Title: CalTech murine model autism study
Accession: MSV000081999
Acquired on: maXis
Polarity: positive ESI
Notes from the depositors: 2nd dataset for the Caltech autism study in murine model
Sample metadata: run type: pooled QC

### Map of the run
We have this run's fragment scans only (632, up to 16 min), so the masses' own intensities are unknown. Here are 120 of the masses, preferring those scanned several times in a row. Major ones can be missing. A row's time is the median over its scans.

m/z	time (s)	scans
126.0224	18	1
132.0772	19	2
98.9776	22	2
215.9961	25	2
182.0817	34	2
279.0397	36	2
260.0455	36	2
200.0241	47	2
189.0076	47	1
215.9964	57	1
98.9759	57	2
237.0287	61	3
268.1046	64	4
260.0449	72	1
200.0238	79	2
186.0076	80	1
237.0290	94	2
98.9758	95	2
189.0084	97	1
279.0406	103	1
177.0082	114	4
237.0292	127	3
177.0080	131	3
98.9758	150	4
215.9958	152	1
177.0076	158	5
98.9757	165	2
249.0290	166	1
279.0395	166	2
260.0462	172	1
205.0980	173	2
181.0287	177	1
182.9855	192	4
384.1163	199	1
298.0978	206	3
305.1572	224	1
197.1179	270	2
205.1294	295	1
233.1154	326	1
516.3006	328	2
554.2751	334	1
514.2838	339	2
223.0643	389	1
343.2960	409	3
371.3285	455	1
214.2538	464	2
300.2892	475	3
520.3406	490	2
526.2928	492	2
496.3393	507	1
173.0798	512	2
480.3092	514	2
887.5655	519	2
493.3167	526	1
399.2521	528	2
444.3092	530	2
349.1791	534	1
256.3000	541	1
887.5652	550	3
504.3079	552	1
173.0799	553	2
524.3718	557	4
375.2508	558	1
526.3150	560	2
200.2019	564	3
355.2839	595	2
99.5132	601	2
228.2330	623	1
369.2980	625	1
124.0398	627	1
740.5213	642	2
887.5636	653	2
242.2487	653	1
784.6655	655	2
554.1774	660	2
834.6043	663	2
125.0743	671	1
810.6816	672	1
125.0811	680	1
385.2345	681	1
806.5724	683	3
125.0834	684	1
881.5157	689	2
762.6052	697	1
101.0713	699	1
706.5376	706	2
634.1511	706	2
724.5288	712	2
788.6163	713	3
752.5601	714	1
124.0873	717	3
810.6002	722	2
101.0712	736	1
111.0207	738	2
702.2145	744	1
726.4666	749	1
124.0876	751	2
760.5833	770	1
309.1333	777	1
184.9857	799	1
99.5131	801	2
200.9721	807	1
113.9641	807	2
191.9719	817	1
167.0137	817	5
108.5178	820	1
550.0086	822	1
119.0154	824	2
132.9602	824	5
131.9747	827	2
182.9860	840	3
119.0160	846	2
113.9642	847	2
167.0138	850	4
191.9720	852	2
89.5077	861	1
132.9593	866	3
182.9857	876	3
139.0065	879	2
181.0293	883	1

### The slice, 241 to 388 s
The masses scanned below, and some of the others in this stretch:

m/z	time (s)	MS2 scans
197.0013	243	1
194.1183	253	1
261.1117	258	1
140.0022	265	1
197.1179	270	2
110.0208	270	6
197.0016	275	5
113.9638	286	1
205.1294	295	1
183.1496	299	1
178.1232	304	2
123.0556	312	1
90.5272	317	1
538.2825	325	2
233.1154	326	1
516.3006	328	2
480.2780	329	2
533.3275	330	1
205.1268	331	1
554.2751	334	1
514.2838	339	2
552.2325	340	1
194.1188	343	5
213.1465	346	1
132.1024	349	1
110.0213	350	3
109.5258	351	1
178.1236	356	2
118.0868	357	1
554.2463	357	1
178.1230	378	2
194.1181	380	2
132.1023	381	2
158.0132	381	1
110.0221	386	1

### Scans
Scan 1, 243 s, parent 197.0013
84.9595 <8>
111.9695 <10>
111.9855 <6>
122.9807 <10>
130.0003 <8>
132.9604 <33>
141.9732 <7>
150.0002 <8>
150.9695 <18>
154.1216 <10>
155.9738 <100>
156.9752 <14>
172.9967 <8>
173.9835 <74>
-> Likely inorganic or metal-containing ion.

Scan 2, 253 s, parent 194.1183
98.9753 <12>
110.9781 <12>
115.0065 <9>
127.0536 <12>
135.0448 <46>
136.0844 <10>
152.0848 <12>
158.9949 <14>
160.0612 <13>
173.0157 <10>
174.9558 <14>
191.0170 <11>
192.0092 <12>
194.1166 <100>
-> Tentative composition C11H16NO2+. This scan alone may not settle the call.

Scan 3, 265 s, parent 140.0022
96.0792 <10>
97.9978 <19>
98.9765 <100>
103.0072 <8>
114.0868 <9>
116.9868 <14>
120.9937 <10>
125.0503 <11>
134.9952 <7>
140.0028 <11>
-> Tentative composition C2H6NO4S+. This scan alone may not settle the call. Much of the strong signal is not assigned to this ion.

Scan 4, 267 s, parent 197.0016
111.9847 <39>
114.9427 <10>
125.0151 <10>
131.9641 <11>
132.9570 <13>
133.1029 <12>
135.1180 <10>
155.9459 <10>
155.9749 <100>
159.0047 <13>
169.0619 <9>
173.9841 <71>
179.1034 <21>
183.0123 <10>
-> Tentative composition C7H5N2O3S+.

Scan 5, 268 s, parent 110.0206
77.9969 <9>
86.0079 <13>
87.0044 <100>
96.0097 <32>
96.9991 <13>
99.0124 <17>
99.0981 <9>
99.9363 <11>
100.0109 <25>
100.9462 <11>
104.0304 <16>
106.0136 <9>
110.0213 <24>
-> Likely inorganic or metal-containing ion. This scan alone may not settle the call.

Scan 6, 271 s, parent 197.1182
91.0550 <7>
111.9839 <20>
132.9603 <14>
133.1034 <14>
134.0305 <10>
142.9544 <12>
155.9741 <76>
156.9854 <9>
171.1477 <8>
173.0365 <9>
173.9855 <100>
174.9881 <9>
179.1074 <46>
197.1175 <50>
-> Ion formula C11H17O3+; adduct and structure open. This scan alone may not settle the call. Much of the strong signal is not assigned to this ion.

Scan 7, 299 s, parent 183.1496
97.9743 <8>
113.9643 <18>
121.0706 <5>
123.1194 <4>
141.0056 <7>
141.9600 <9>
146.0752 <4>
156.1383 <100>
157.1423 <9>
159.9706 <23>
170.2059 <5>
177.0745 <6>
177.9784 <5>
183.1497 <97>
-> Likely formula C10H18N2O ([M+H]+, ion C10H19N2O+).
Annotated peaks: 156.1383 C9H18NO+ loss of HCN; 183.1497 C10H19N2O+ (precursor)

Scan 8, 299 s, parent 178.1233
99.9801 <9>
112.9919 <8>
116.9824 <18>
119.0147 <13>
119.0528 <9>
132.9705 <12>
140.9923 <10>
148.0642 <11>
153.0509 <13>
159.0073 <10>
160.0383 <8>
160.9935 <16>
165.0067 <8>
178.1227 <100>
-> Tentative composition C11H16NO+. This scan alone may not settle the call.

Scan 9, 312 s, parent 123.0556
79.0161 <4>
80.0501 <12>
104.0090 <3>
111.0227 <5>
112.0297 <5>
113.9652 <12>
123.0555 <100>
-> [M+H]+ of C6H6N2O; best candidate, uncertain: Nicotinamide, NC(=O)c1cccnc1.

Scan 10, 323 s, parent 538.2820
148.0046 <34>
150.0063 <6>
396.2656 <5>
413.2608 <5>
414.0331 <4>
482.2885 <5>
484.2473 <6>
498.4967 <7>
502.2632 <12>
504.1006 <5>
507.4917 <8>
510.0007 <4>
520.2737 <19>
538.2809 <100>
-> [M+Na]+ of C26H45NO7S; a weak lead is Taurocholic acid, CC(CCC(=O)NCCS(=O)(=O)O)C1CCC2C3C(O)CC4CC(O)CCC4(C)C3CC(O)C12C or something close to it.

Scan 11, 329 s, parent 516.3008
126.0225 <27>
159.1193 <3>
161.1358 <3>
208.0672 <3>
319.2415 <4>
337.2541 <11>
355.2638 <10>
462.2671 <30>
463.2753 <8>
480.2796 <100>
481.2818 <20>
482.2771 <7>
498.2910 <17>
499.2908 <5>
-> Elutes with scan 10, and together they fit one molecule, C26H45NO7S, as [M+Na]+ there and [M+H]+ here. From this scan alone: taurohyocholic acid, C26H45NO7S, [M+H]+, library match (level 2). SMILES CC(CCC(=O)NCCS(=O)(=O)O)C1CCC2C3C(O)C(O)C4CC(O)CCC4(C)C3CCC12C. Compound class: Lipids and lipid-like molecules > Steroids and steroid derivatives.
Annotated peaks: 126.0225 C2H8NO3S+; 319.2415 C24H31+; 462.2671 C26H40NO4S+ loss of 3 H2O; 480.2796 C26H42NO5S+ loss of 2 H2O; 498.2910 C26H44NO6S+ loss of H2O

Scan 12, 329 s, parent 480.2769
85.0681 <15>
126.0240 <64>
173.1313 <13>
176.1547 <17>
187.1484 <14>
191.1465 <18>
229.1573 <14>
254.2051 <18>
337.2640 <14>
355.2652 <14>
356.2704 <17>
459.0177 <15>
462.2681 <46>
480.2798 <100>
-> Tentative composition C26H42NO5S+. Possibly formed in the source.
Annotated peaks: 173.1313 C13H17+; 187.1484 C14H19+; 191.1465 C10H23OS+; 229.1573 C16H21O+; 462.2681 C26H40NO4S+ loss of H2O; 480.2798 C26H42NO5S+ (precursor)

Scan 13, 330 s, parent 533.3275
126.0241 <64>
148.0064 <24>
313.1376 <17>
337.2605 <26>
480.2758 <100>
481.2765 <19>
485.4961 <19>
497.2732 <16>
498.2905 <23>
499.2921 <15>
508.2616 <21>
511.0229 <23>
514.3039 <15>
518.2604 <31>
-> Appears at about the same time as scan 11, and together they fit one molecule, C26H45NO7S, as [M+H]+ there and [M+NH4]+ here. [M+NH4]+ of C26H45NO7S; a weak lead is taurohyocholic acid, CC(CCC(=O)NCCS(=O)(=O)O)C1CCC2C3C(O)C(O)C4CC(O)CCC4(C)C3CCC12C or something close to it. Likely class: Steroids and steroid derivatives. This scan alone may not settle the call.
Chance of each structure for C26H45NO7S [M+NH4]+: taurohyocholic acid, CC(CCC(=O)NCCS(=O)(=O)O)C1CCC2C3C(O)C(O)C4CC(O)CCC4(C)C3CCC12C 0.13; none of these 0.87
Annotated peaks: 148.0064 C4H6NO3S+; 313.1376 C14H21N2O6+; 480.2758 C26H42NO5S+ loss of 2 H2O + NH3; 498.2905 C26H44NO6S+ loss of H2O + NH3

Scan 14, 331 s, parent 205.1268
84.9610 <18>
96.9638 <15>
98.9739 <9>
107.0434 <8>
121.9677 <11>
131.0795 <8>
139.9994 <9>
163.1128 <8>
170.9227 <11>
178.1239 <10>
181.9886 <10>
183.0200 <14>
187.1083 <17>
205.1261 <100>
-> Tentative composition C10H21O2S+. This scan alone may not settle the call.

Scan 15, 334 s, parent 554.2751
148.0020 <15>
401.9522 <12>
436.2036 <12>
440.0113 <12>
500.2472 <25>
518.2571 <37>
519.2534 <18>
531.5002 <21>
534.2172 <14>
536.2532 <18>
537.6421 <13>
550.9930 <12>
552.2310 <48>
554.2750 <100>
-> Tentative composition C26H45NNaO8S+.

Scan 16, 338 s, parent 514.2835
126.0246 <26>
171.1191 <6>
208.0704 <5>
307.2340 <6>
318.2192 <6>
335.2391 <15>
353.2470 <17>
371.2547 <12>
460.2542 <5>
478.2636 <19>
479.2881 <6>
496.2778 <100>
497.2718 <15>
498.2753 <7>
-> Likely formula C26H43NO7S ([M+H]+, ion C26H44NO7S+).

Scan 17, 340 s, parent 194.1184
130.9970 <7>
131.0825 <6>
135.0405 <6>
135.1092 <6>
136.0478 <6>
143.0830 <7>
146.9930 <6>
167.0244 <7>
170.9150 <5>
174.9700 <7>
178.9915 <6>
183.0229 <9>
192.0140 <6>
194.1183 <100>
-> Tentative composition C11H16NO2+. This scan alone may not settle the call.

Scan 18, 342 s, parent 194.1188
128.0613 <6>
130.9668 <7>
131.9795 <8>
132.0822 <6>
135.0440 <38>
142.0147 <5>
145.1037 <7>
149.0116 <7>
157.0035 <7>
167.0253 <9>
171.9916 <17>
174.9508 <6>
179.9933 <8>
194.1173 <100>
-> Tentative composition C11H16NO2+. This scan alone may not settle the call.

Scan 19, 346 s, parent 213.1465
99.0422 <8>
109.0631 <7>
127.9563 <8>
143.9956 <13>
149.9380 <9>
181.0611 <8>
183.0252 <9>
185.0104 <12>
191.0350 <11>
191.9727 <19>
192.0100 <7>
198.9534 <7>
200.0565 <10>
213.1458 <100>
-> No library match. Formula: undetermined.

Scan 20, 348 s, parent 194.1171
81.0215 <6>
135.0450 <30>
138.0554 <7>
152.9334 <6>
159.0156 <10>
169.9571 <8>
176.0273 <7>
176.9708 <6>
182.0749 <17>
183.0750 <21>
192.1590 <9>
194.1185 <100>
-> Likely formula C11H15NO2 ([M+H]+, ion C11H16NO2+).

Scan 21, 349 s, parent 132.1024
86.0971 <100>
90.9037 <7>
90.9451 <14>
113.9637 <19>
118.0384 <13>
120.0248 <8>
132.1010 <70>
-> Likely formula C6H13NO2 ([M+H]+, ion C6H14NO2+). Likely class: Carboxylic acids and derivatives. This scan alone may not settle the call.
Chance of each structure for C6H13NO2 [M+H]+: Isoleucine, CCC(C)C(N)C(=O)O 0.27; Leucine, CC(C)CC(N)C(=O)O 0.04; none of these 0.69
Annotated peaks: 86.0971 C5H12N+ loss of CH2O2; 132.1010 C6H14NO2+ (precursor)

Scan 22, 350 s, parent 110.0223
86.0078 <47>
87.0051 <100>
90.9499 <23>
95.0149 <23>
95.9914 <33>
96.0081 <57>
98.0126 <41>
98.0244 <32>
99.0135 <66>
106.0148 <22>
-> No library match. Formula: undetermined.

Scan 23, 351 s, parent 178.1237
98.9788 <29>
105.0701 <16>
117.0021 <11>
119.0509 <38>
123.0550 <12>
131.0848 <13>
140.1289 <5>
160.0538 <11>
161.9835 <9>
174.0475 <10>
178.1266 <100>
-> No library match. Formula: undetermined. Losses from the precursor: C3H9N to 119.0509.

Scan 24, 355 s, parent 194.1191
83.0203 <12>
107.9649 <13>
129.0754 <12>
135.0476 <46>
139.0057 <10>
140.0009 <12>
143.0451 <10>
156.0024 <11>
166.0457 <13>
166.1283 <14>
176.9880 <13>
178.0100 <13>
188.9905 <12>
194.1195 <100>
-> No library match. Formula: undetermined.

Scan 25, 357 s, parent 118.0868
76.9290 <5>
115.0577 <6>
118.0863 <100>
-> Tentative composition C5H12NO2+. This scan alone may not settle the call.

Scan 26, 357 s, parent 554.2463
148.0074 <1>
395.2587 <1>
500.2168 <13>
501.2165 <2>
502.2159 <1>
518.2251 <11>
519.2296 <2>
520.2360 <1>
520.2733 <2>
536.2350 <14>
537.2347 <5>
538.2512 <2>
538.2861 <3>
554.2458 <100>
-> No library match. Ranked ion formulas (unconfirmed): C27H35F3N3O6+, score 0.11. Losses from the precursor: H2O to 536.2350, 2 H2O to 518.2251, 3 H2O to 500.2168.

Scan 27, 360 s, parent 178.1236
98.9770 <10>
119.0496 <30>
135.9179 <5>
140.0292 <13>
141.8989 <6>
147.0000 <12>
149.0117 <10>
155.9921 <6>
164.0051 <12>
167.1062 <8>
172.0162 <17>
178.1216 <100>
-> Ion formula C11H16NO+; adduct and structure open. This scan alone may not settle the call.

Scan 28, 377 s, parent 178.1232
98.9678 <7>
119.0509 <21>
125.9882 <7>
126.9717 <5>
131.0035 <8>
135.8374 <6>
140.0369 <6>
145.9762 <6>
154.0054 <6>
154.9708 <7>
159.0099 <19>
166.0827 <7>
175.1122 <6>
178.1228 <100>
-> Tentative composition C11H16NO+. This scan alone may not settle the call.

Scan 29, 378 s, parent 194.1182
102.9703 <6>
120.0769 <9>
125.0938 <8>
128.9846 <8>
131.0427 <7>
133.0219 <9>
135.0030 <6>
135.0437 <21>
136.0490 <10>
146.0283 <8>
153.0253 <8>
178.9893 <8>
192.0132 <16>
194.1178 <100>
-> Tentative composition C11H16NO2+. This scan alone may not settle the call.

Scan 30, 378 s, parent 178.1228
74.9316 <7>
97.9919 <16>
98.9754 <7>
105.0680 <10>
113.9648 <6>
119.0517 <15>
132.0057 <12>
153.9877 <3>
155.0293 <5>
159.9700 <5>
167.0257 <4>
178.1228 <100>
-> Tentative composition C11H16NO+.

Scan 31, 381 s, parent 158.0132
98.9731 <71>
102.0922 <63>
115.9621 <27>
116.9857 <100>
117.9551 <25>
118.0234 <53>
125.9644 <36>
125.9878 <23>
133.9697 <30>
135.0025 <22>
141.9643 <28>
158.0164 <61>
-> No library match. Formula: undetermined. Losses from the precursor: CH4O to 125.9878.

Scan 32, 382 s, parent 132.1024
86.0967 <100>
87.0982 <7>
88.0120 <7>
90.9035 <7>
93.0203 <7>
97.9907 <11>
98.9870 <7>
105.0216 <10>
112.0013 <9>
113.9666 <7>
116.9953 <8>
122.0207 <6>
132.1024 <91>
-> Likely formula C6H13NO2 ([M+H]+, ion C6H14NO2+). Likely class: Carboxylic acids and derivatives.
Chance of each structure for C6H13NO2 [M+H]+: Leucine, CC(C)CC(N)C(=O)O 0.13; Isoleucine, CCC(C)C(N)C(=O)O 0.05; none of these 0.82
Annotated peaks: 86.0967 C5H12N+ loss of CH2O2; 132.1024 C6H14NO2+ (precursor)

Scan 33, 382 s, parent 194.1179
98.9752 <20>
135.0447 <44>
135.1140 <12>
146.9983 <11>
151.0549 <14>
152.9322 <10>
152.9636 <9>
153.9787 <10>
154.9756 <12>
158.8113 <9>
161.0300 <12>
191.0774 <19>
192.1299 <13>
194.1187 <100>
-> Tentative composition C11H16NO2+.

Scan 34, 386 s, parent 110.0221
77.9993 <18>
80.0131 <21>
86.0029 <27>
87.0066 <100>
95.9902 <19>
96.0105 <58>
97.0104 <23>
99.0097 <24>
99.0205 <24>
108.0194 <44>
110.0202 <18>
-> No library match. Formula: undetermined.

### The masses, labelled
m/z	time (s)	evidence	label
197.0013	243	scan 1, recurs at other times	probably an inorganic or metal-containing ion (perhaps background, or a peak's tail)
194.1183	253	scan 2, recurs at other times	tentatively C11H16NO2+ (perhaps background, or a peak's tail)
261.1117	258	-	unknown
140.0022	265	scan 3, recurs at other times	tentatively C2H6NO4S+ (the spectrum may be mixed) (perhaps background, or a peak's tail)
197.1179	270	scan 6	probably C11H17O3+ (the spectrum may be mixed)
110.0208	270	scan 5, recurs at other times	probably an inorganic or metal-containing ion (perhaps background, or a peak's tail)
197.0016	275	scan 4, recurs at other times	tentatively C7H5N2O3S+ (perhaps background, or a peak's tail)
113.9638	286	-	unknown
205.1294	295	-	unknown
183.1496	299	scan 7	probably C10H18N2O [M+H]+
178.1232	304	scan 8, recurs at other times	tentatively C11H16NO+ (perhaps background, or a peak's tail)
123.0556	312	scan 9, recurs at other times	tentatively Nicotinamide, C6H6N2O [M+H]+ (perhaps background, or a peak's tail)
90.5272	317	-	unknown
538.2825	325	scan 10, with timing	tentatively Taurocholic acid or an isomer, C26H45NO7S [M+Na]+, though it may just be [M+Na]+ of the molecule that gives 516.3006 (putatively taurohyocholic acid)
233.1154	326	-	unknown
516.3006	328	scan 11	putatively taurohyocholic acid, C26H45NO7S [M+H]+
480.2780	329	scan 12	tentatively C26H42NO5S+
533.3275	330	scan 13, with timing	probably [M+NH4]+ of the molecule that gives 516.3006 (putatively taurohyocholic acid)
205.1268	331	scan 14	tentatively C10H21O2S+
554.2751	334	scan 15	tentatively C26H45NNaO8S+
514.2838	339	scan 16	probably C26H43NO7S [M+H]+
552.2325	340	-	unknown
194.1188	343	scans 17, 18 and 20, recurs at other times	probably C11H15NO2 [M+H]+ (perhaps background, or a peak's tail)
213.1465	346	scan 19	unknown
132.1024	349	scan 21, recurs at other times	probably C6H13NO2 [M+H]+ (perhaps background, or a peak's tail)
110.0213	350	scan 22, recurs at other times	unknown (perhaps background, or a peak's tail)
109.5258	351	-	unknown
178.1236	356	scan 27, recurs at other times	probably C11H16NO+ (perhaps background, or a peak's tail)
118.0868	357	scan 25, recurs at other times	tentatively C5H12NO2+ (perhaps background, or a peak's tail)
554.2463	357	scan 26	unknown
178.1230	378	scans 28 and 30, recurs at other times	tentatively C11H16NO+ (perhaps background, or a peak's tail)
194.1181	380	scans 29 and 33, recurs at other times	tentatively C11H16NO2+ (perhaps background, or a peak's tail)
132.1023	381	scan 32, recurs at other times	probably C6H13NO2 [M+H]+ (perhaps background, or a peak's tail)
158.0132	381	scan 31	unknown
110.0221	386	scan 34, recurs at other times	unknown (perhaps background, or a peak's tail)

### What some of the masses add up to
- At 328 s, 2 masses probably come from one molecule, putatively taurohyocholic acid (C26H45NO7S): 516.3006 [M+H]+ and 533.3275 [M+NH4]+.